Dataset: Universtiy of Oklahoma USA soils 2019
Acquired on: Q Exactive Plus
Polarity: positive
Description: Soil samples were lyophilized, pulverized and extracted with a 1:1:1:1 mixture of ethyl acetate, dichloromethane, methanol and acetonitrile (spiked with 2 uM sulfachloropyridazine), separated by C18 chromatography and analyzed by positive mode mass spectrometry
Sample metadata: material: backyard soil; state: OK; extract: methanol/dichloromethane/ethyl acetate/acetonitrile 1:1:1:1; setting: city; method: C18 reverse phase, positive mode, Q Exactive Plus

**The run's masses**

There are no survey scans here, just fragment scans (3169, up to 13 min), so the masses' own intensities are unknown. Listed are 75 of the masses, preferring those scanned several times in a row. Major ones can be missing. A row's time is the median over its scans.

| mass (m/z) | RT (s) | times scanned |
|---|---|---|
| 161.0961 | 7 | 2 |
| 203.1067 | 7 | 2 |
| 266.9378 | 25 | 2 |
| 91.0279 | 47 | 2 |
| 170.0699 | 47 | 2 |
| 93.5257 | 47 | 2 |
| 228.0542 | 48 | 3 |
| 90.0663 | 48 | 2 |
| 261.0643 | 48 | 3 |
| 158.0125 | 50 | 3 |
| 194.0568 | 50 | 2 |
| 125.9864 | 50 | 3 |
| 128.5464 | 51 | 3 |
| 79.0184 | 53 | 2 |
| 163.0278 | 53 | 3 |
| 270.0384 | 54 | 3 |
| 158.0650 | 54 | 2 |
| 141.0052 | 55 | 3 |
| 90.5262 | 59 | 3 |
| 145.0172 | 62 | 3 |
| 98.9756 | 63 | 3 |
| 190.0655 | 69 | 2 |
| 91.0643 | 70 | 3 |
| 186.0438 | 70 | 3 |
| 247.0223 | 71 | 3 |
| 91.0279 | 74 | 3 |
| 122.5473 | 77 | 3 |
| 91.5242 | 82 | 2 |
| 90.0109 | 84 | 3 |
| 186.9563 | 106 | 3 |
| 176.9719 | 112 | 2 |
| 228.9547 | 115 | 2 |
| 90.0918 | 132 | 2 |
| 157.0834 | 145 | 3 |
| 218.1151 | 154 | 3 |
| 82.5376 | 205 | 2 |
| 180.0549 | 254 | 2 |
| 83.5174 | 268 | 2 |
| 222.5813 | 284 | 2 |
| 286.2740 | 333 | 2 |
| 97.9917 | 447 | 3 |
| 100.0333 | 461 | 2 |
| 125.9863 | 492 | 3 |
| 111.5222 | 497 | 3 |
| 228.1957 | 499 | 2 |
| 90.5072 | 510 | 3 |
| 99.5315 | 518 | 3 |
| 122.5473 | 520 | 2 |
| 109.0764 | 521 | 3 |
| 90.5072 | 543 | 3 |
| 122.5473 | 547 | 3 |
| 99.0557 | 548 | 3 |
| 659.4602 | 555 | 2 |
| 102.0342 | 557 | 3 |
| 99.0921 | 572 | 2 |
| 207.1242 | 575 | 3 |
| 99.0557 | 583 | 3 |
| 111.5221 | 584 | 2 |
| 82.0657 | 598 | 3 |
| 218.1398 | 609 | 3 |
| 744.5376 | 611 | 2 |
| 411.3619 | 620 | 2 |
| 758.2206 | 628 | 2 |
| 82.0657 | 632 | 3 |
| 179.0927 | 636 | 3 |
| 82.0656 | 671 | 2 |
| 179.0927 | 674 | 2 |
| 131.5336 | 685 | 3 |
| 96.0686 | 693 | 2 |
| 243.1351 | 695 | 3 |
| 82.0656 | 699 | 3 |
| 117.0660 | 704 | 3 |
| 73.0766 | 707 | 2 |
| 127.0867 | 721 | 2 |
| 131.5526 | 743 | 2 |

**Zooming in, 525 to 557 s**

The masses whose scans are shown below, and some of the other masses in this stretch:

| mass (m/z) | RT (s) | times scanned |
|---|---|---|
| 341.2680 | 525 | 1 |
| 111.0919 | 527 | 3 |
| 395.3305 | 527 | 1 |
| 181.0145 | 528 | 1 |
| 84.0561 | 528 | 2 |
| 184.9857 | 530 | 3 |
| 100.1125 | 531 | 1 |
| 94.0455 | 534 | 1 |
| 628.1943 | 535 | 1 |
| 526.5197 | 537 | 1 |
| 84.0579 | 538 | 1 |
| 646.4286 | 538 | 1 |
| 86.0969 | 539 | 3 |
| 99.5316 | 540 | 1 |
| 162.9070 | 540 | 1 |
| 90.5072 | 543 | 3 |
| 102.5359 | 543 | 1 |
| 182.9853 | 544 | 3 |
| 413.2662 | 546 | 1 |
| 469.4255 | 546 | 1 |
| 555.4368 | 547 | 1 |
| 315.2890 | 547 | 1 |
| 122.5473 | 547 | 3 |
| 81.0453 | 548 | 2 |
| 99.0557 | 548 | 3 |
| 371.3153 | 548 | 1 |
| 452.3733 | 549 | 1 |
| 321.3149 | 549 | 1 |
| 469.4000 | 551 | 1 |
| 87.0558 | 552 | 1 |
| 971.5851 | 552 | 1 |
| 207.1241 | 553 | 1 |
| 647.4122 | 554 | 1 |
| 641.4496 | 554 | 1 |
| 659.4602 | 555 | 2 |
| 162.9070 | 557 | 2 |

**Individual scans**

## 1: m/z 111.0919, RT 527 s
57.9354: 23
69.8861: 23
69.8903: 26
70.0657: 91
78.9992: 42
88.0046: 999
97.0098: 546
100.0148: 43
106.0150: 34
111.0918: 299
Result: The ion is C6H11N2+. This scan alone may not settle the call. Much of the strong signal is not assigned to this ion.

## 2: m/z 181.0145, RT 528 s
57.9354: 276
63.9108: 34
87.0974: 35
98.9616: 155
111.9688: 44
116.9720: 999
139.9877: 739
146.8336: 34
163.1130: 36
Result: Reads as inorganic or metal-containing ion.

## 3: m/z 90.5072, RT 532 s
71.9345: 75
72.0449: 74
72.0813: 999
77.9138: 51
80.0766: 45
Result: Not annotated.

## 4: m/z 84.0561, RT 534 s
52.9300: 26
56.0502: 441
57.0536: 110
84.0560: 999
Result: Tentative composition C3H6N3+. This scan alone may not settle the call.

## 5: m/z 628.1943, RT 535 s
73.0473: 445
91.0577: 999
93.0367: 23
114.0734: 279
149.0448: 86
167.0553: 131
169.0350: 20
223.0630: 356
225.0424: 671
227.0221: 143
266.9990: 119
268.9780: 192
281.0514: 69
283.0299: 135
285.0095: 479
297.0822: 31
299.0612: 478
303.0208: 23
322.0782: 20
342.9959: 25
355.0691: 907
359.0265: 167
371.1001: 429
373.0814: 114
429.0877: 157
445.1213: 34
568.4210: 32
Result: Reads as siloxane background ion.

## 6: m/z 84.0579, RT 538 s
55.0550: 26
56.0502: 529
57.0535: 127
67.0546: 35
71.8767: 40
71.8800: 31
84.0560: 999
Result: Likely formula C3H5N3 ([M+H]+, ion C3H6N3+).

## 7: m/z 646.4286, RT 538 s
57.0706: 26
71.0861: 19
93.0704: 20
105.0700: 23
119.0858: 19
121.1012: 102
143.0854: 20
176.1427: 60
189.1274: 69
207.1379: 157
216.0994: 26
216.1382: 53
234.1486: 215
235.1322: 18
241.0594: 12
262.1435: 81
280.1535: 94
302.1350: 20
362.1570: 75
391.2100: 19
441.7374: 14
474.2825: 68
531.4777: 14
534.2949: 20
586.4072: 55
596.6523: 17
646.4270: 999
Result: Tentative composition C35H61NNaO8+. This scan alone may not settle the call.
Annotated peaks:
57.0706 C4H9+
71.0861 C5H11+
93.0704 C7H9+
105.0700 C8H9+
119.0858 C9H11+
121.1012 C9H13+
143.0854 C11H11+
189.1274 C13H17O+
207.1379 C13H19O2+
216.0994 C11H15NNaO2+
216.1382 C14H18NO+
234.1486 C14H20NO2+
262.1435 C15H20NO3+
280.1535 C13H23NNaO4+
362.1570 C17H25NNaO6+
391.2100 C20H32NaO6+
474.2825 C25H41NNaO6+
586.4072 C33H57NNaO6+ loss of C2H4O2
646.4270 C35H61NNaO8+ precursor

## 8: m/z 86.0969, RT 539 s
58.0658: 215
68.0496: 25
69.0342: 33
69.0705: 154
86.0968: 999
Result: Likely formula C5H11N ([M+H]+, ion C5H12N+).
Ranked candidates for C5H11N [M+H]+:
Piperidine, C1CCNCC1 (0.40)
3-methylbutan-1-imine, CC(C)CC=N (0.10)
2-methylbutan-1-imine, CCC(C)C=N (0.04)
not listed (0.46)
Annotated peaks:
58.0658 C3H8N+ loss of C2H4
69.0705 C5H9+ loss of NH3
86.0968 C5H12N+ precursor

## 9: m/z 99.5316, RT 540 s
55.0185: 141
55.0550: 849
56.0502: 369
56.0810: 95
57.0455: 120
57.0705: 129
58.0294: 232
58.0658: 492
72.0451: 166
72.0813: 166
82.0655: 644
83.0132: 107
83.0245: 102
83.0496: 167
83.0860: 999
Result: Unassigned.

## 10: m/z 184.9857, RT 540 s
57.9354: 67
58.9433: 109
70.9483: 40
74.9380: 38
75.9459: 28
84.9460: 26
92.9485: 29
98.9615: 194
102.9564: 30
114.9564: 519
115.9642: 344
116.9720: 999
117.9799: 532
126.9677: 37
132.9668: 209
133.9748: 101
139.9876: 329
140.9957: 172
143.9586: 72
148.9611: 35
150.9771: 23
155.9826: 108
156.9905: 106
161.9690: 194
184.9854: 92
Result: Reads as inorganic or metal-containing ion.

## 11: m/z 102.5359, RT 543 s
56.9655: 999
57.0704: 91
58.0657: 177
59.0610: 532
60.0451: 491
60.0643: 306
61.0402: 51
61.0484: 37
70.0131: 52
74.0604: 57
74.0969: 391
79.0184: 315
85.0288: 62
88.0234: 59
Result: Unassigned.

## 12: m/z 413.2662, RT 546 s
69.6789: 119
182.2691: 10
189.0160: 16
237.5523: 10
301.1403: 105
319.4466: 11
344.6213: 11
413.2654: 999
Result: The ion is C24H38NaO4+. This scan alone may not settle the call.
Annotated peaks:
189.0160 C8H6NaO4+
301.1403 C16H22NaO4+
413.2654 C24H38NaO4+ precursor

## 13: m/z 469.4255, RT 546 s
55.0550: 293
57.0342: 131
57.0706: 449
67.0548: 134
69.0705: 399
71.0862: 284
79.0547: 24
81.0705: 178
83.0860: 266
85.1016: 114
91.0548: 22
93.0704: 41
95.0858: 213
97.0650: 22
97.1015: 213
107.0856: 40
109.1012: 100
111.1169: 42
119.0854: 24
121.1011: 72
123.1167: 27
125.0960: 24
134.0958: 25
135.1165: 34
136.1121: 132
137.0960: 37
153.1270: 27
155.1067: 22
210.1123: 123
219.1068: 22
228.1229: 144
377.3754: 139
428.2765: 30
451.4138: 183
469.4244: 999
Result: Likely the lipid MG 26:1 (C29H56O4, [M+H]+).
Annotated peaks:
55.0550 C4H7+
57.0342 C3H5O+
57.0706 C4H9+
67.0548 C5H7+
69.0705 C5H9+
71.0862 C5H11+
79.0547 C6H7+
81.0705 C6H9+
83.0860 C6H11+
85.1016 C6H13+
91.0548 C7H7+
93.0704 C7H9+
95.0858 C7H11+
97.0650 C6H9O+
97.1015 C7H13+
107.0856 C8H11+
109.1012 C8H13+
111.1169 C8H15+
119.0854 C9H11+
121.1011 C9H13+
123.1167 C9H15+
125.0960 C8H13O+
135.1165 C10H15+
137.0960 C9H13O+
153.1270 C10H17O+
155.1067 C9H15O2+
451.4138 C29H55O3+ loss of H2O
469.4244 C29H57O4+ precursor

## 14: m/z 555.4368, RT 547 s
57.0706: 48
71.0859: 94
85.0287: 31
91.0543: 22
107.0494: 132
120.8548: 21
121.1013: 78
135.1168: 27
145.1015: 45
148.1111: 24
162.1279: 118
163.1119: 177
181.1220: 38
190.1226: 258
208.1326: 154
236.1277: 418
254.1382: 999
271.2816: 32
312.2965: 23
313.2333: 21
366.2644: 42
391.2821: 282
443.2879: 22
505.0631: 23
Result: Tentative formulas, best first: C31H59N2O6+ 0.72. The first would be C31H55NO6 as [M+NH4]+. Under C31H59N2O6+: fragments: 391.2821 C19H39N2O6+, 366.2644 C21H36NO4+, 254.1382 C13H20NO4+, 236.1277 C13H18NO3+, 190.1226 C12H16NO+, 163.1119 C11H15O+, 162.1279 C11H16N+, 145.1015 C11H13+, 121.1013 C9H13+, 107.0494 C7H7O+, 71.0859 C5H11+, 57.0706 C4H9+.

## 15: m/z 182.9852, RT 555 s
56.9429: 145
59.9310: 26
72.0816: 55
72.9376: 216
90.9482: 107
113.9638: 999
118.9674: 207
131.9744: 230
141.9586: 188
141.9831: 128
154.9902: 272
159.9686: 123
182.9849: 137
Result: Reads as inorganic or metal-containing ion.

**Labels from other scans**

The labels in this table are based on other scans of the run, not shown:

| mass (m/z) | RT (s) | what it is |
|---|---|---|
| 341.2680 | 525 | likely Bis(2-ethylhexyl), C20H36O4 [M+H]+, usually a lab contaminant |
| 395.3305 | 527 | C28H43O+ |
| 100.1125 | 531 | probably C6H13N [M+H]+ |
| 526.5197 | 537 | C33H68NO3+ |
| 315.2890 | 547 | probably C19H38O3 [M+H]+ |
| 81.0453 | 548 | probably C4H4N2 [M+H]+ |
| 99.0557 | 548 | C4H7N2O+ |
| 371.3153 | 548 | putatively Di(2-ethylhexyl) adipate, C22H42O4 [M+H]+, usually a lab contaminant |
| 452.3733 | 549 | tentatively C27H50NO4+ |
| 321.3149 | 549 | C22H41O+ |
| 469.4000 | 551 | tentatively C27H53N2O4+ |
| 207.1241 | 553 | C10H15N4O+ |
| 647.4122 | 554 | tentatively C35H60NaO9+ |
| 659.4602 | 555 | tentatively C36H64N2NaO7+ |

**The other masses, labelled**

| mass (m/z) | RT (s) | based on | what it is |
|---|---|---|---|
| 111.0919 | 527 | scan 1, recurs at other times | probably C6H11N2+ (the spectrum may be mixed) (perhaps background, or a peak's tail) |
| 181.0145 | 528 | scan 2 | probably an inorganic or metal-containing ion |
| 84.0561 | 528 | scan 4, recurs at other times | tentatively C3H6N3+ (perhaps background, or a peak's tail) |
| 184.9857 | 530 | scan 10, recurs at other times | probably an inorganic or metal-containing ion (perhaps background, or a peak's tail) |
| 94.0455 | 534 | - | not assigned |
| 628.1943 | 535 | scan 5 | probably a siloxane background ion |
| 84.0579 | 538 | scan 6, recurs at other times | probably C3H5N3 [M+H]+ (perhaps background, or a peak's tail) |
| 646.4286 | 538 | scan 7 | tentatively C35H61NNaO8+ |
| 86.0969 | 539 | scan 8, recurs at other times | probably C5H11N [M+H]+ (perhaps background, or a peak's tail) |
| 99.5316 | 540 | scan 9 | not assigned |
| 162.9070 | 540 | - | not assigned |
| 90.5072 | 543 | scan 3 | not assigned |
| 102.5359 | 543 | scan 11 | not assigned |
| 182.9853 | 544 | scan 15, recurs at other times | probably an inorganic or metal-containing ion (perhaps background, or a peak's tail) |
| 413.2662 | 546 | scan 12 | probably C24H38NaO4+ |
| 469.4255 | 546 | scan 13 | likely MG 26:1, C29H56O4 [M+H]+ |
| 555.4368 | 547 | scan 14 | not assigned |
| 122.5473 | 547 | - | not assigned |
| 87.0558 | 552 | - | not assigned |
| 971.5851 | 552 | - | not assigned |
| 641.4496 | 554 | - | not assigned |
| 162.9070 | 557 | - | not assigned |